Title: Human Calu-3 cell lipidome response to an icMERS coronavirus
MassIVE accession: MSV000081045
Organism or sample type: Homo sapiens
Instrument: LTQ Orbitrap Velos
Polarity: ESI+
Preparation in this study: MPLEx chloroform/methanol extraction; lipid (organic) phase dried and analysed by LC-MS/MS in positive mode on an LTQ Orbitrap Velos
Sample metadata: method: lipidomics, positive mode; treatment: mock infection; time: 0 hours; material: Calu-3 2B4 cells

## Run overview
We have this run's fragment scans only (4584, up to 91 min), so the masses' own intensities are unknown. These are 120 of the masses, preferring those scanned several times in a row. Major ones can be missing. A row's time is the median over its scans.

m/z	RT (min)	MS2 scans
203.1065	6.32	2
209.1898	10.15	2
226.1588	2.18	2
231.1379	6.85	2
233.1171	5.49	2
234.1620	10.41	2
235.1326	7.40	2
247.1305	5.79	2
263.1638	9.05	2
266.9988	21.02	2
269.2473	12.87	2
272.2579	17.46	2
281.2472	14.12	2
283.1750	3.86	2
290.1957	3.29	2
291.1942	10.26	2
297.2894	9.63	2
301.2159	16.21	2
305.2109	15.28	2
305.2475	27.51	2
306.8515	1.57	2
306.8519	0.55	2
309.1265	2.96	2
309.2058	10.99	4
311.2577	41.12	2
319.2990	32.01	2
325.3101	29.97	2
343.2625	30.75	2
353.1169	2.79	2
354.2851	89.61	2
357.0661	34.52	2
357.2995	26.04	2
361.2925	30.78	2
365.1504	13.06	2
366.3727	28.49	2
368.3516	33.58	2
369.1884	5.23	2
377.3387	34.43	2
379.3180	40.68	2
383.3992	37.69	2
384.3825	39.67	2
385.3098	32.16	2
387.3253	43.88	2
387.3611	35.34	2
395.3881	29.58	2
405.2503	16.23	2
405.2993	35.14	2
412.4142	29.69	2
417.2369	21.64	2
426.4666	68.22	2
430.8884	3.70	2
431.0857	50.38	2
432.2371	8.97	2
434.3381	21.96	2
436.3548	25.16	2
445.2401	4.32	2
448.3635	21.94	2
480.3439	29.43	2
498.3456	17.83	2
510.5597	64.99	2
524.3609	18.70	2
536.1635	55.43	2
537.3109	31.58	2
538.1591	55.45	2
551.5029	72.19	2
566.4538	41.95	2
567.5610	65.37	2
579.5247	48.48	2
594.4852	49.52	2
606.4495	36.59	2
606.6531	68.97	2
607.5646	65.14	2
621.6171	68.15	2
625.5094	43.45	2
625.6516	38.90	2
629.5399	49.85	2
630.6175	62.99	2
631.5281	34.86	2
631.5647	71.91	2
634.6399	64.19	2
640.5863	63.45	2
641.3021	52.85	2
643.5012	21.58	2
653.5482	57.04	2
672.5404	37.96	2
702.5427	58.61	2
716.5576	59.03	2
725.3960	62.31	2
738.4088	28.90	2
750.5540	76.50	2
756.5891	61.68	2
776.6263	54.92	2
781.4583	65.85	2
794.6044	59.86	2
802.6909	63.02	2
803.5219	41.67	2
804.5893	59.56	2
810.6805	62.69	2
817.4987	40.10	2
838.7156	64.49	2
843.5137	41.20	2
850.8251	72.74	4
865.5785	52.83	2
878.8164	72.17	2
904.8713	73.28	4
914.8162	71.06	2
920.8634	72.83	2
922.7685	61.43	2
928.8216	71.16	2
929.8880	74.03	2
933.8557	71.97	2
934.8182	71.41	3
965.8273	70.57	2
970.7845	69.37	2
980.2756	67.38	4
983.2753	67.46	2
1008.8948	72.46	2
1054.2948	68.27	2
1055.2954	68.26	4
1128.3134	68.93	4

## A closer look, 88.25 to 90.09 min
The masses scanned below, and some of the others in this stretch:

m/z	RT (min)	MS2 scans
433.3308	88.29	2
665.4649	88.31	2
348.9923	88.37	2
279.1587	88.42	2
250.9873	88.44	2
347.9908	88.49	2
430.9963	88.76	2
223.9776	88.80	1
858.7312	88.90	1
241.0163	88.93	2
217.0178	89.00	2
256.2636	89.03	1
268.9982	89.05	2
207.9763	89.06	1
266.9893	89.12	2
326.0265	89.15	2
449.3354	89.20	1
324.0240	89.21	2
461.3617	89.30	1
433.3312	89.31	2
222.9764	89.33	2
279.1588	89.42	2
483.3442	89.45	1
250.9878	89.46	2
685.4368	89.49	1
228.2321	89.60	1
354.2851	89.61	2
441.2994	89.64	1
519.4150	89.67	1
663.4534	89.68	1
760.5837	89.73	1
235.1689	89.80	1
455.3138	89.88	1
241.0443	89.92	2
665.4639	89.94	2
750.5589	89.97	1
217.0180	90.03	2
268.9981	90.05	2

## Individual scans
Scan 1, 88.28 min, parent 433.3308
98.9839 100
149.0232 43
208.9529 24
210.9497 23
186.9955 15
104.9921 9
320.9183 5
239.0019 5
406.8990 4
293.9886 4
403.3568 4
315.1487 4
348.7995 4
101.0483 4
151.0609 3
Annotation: Best ion formula, uncertain: C27H45O4+. A better scan would help confirm this. Much of the strong signal is not assigned to this ion.

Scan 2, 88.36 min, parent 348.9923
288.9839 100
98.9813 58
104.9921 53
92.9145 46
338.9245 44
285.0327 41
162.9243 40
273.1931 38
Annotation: Reads as inorganic or metal-containing ion. Confidence 0.65.

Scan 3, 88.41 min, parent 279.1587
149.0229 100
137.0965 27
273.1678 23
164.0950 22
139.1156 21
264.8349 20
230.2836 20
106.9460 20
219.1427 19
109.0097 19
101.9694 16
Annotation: Ion C16H23O4+, likely [M+H]+ of C16H22O4; structure open.

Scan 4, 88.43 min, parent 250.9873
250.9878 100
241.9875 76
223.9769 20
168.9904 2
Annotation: Reads as inorganic or metal-containing ion. Confidence 0.80.

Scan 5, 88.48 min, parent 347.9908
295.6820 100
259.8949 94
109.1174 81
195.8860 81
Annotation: Reads as inorganic or metal-containing ion. Confidence 0.65.

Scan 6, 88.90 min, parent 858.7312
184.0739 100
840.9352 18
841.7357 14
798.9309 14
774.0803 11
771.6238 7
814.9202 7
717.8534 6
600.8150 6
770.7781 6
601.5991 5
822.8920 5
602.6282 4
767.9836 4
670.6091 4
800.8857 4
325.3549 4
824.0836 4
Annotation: Lipid: PC O-42:1 (C50H100NO7P, [M+H]+). Sum composition; the individual chains are not resolved.
Peak formulas, by exact mass: 184.0739 = C5H15NO4P+; 771.6238 = C45H88O7P+

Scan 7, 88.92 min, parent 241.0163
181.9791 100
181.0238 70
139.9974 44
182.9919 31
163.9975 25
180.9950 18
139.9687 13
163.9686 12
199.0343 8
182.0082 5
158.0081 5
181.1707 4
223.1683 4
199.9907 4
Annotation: Probably not a sample metabolite as such: calcium adduct ion, CaC4H13N2O5S+. Confidence 0.69.

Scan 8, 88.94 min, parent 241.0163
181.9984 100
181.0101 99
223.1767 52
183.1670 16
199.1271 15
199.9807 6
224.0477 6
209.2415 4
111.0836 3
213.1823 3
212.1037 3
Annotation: Reads as inorganic or metal-containing ion. A better scan would help confirm this. Confidence 0.78.

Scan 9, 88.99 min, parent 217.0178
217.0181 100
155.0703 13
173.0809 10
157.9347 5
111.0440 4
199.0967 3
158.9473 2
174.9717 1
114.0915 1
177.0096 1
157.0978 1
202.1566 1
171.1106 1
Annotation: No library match. No formula scored well. By mass alone: 111.0440 C6H7O2+.

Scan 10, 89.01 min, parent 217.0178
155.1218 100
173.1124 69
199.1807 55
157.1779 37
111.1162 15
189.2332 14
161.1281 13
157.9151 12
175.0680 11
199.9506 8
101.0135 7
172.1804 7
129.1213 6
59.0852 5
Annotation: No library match. No formula scored well.

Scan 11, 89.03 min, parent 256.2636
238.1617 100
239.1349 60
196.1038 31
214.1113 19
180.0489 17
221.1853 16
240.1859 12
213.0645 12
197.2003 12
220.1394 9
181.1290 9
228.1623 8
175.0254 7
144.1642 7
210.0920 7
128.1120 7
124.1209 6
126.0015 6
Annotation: Best ion formula, uncertain: C16H34NO+. A better scan would help confirm this. Much of the strong signal is not assigned to this ion.

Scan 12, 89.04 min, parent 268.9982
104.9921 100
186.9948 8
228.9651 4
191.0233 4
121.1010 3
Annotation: Probably not a sample metabolite as such: salt cluster ion, C6H9O6Na4+. Confidence 0.97.

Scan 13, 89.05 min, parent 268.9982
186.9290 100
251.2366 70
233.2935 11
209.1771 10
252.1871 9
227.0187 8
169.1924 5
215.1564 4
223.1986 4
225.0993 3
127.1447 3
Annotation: Probably not a sample metabolite as such: salt cluster ion, C6H9O6Na4+. A better scan would help confirm this. Confidence 0.95.

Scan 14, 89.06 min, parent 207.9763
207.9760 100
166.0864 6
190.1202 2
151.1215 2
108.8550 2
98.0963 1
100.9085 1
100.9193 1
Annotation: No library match. No formula scored well.

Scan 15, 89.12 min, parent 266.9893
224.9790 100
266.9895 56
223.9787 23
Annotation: Reads as inorganic or metal-containing ion. Confidence 0.80.

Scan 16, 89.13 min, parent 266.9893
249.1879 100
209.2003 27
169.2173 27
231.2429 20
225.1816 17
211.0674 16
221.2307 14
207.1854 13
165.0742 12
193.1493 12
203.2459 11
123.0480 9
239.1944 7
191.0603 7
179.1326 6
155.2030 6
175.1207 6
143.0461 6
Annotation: Reads as inorganic or metal-containing ion. A better scan would help confirm this. Confidence 0.78.

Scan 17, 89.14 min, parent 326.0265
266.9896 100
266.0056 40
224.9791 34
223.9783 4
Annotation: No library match. Formula candidates: C14H7F3NO5+, score 0.36. Mass differences fit C2H4O2 to 266.0056.

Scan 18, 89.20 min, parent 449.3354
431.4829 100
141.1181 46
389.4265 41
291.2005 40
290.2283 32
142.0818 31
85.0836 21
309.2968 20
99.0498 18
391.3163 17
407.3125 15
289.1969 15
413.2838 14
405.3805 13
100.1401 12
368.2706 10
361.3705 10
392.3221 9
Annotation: Best ion formula, uncertain: C26H45N2O4+. A better scan would help confirm this. Much of the strong signal is not assigned to this ion.

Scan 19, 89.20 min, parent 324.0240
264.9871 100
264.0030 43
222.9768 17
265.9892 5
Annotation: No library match. Formula candidates: C6H16NO10P2+, score 0.12. Mass differences fit C2H4O2 to 264.0030.

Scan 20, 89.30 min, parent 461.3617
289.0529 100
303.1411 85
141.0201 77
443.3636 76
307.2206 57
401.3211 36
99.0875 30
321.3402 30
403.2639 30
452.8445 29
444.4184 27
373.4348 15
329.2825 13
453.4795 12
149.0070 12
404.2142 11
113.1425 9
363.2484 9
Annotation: Best ion formula, uncertain: C29H49O4+. A better scan would help confirm this. Much of the strong signal is not assigned to this ion.

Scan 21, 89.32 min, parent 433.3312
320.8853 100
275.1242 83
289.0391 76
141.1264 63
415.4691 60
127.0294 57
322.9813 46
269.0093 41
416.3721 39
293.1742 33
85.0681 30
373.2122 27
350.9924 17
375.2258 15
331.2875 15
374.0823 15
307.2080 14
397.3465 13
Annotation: Best ion formula, uncertain: C27H45O4+. A better scan would help confirm this. Much of the strong signal is not assigned to this ion.

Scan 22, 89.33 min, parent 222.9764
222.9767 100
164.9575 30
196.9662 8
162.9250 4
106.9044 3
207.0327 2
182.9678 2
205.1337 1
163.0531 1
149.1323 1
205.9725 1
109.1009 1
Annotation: Reads as inorganic or metal-containing ion. Confidence 0.80.

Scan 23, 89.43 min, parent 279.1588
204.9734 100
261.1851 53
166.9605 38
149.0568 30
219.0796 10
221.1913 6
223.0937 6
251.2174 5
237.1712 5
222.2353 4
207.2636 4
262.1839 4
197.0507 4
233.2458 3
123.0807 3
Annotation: Ion formula C16H23O4+; adduct and structure open. A better scan would help confirm this. Much of the strong signal is not assigned to this ion.

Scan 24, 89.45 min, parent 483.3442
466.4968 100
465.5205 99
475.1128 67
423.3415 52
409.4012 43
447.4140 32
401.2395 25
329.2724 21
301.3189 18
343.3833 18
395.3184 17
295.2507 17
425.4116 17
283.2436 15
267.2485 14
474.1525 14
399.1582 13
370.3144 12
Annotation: Best ion formula, uncertain: C29H48NaO4+. A better scan would help confirm this.

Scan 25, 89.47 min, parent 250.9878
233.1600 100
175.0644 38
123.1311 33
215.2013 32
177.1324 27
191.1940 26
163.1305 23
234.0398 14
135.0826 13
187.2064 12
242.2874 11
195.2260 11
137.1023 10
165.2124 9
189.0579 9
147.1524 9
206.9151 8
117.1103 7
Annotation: Reads as inorganic or metal-containing ion. A better scan would help confirm this. Confidence 0.78.

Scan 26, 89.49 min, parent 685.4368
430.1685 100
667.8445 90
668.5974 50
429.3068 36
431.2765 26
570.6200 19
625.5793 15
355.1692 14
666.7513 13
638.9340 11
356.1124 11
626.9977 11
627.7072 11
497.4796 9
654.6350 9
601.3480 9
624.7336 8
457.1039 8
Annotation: Best ion formula, uncertain: C42H63NaO4P+. Another ion of the same compound would help confirm this.

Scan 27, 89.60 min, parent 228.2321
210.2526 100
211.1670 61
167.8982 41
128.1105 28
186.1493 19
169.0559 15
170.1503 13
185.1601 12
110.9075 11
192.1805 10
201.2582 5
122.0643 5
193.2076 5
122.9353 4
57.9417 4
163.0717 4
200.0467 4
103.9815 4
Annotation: Best ion formula, uncertain: C14H30NO+. A better scan would help confirm this. Much of the strong signal is not assigned to this ion.

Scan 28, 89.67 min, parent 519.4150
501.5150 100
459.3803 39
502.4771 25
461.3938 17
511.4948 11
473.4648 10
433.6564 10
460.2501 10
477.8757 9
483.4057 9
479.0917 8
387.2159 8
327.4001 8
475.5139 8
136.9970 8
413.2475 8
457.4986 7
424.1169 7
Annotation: Best ion formula, uncertain: C31H55N2O4+. A better scan would help confirm this. Much of the strong signal is not assigned to this ion.

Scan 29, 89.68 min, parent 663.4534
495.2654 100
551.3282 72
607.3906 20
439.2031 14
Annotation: Tentatively Tris(2,4-di-tert-butylphenyl)phosphate, CC(C)(C)c1ccc(OP(=O)(Oc2ccc(C(C)(C)C)cc2C(C)(C)C)Oc2ccc(C(C)(C)C)cc2C(C)(C)C)c(C(C)(C)C)c1 (C42H63O4P, [M+H]+). Confidence 0.54.
Peak formulas, by exact mass: 439.2031 = C26H32O4P+; 495.2654 = C30H40O4P+; 551.3282 = C34H48O4P+; 607.3906 = C38H56O4P+
Structure candidates for C42H63O4P [M+H]+, most likely first: Tris(2,4-di-tert-butylphenyl)phosphate, CC(C)(C)c1ccc(OP(=O)(Oc2ccc(C(C)(C)C)cc2C(C)(C)C)Oc2ccc(C(C)(C)C)cc2C(C)(C)C)c(C(C)(C)C)c1 (54%); tris(3,5-ditert-butylphenyl) phosphate, CC(C)(C)c1cc(OP(=O)(Oc2cc(C(C)(C)C)cc(C(C)(C)C)c2)Oc2cc(C(C)(C)C)cc(C(C)(C)C)c2)cc(C(C)(C)C)c1 (4%); other (42%)

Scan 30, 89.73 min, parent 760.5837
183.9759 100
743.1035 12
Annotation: Best ion formula, uncertain: C42H83NO8P+. Confidence 0.88. Class: Glycerophospholipids.

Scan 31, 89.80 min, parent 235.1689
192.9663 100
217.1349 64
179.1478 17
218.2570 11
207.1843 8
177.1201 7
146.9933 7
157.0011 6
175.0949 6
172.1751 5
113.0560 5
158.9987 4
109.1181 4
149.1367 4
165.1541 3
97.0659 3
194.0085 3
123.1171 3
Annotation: Best ion formula, uncertain: C15H23O2+. A better scan would help confirm this. Much of the strong signal is not assigned to this ion.

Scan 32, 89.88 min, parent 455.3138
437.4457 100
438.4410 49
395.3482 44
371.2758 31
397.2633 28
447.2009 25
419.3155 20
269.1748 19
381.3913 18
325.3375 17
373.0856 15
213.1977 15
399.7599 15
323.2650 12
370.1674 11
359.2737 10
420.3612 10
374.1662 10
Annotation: Best ion formula, uncertain: C27H44NaO4+. A better scan would help confirm this.

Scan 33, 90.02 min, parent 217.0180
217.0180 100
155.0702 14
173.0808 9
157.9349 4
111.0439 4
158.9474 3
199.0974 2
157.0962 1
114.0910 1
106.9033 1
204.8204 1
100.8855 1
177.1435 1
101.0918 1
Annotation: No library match. No formula scored well. By mass alone: 111.0439 C6H7O2+.

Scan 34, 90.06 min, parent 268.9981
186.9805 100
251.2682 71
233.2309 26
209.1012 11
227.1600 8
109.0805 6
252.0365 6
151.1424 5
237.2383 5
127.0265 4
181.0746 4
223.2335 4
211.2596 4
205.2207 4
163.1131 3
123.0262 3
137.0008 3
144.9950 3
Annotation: Probably not a sample metabolite as such: salt cluster ion, C6H9O6Na4+. A better scan would help confirm this. Confidence 0.95.

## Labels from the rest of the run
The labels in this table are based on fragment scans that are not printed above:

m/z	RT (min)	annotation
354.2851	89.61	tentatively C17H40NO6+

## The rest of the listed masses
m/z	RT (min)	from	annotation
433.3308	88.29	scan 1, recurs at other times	tentatively C27H45O4+ (the spectrum may be mixed) (perhaps background, or a peak's tail)
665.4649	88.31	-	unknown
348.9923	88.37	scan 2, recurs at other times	probably an inorganic or metal-containing ion (perhaps background, or a peak's tail)
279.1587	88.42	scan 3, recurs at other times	probably C16H22O4 [M+H]+ (perhaps background, or a peak's tail)
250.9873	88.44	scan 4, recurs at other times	probably an inorganic or metal-containing ion (perhaps background, or a peak's tail)
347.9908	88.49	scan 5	probably an inorganic or metal-containing ion
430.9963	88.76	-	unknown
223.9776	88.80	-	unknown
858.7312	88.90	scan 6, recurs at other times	PC O-42:1, C50H100NO7P [M+H]+ (perhaps background, or a peak's tail)
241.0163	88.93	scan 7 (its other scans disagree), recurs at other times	probably a calcium adduct ion (perhaps background, or a peak's tail)
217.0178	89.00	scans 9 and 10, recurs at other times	unknown (perhaps background, or a peak's tail)
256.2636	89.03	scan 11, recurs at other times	tentatively C16H34NO+ (the spectrum may be mixed) (perhaps background, or a peak's tail)
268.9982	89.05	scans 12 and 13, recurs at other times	probably a salt cluster ion (perhaps background, or a peak's tail)
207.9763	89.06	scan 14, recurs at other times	unknown (perhaps background, or a peak's tail)
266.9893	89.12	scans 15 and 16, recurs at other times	probably an inorganic or metal-containing ion (perhaps background, or a peak's tail)
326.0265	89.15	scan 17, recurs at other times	unknown (perhaps background, or a peak's tail)
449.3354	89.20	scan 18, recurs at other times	tentatively C26H45N2O4+ (the spectrum may be mixed) (perhaps background, or a peak's tail)
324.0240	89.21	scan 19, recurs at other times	unknown (perhaps background, or a peak's tail)
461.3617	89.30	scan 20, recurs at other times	tentatively C29H49O4+ (the spectrum may be mixed) (perhaps background, or a peak's tail)
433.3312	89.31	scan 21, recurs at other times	tentatively C27H45O4+ (the spectrum may be mixed) (perhaps background, or a peak's tail)
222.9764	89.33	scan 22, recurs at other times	probably an inorganic or metal-containing ion (perhaps background, or a peak's tail)
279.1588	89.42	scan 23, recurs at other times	probably C16H23O4+ (the spectrum may be mixed) (perhaps background, or a peak's tail)
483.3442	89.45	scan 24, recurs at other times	tentatively C29H48NaO4+ (perhaps background, or a peak's tail)
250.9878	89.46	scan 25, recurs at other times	probably an inorganic or metal-containing ion (perhaps background, or a peak's tail)
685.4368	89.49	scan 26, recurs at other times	tentatively C42H63NaO4P+ (perhaps background, or a peak's tail)
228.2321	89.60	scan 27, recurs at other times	tentatively C14H30NO+ (the spectrum may be mixed) (perhaps background, or a peak's tail)
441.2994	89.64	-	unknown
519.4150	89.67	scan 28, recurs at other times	tentatively C31H55N2O4+ (the spectrum may be mixed) (perhaps background, or a peak's tail)
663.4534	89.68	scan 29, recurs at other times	tentatively Tris(2,4-di-tert-butylphenyl)phosphate, C42H63O4P [M+H]+, usually a lab contaminant (perhaps background, or a peak's tail)
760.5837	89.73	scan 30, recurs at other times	tentatively C42H83NO8P+ (perhaps background, or a peak's tail)
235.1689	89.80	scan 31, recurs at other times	tentatively C15H23O2+ (the spectrum may be mixed) (perhaps background, or a peak's tail)
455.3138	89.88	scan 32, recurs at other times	tentatively C27H44NaO4+ (perhaps background, or a peak's tail)
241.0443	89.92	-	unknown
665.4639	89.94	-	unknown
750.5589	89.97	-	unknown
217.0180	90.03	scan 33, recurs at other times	unknown (perhaps background, or a peak's tail)
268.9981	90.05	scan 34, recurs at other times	probably a salt cluster ion (perhaps background, or a peak's tail)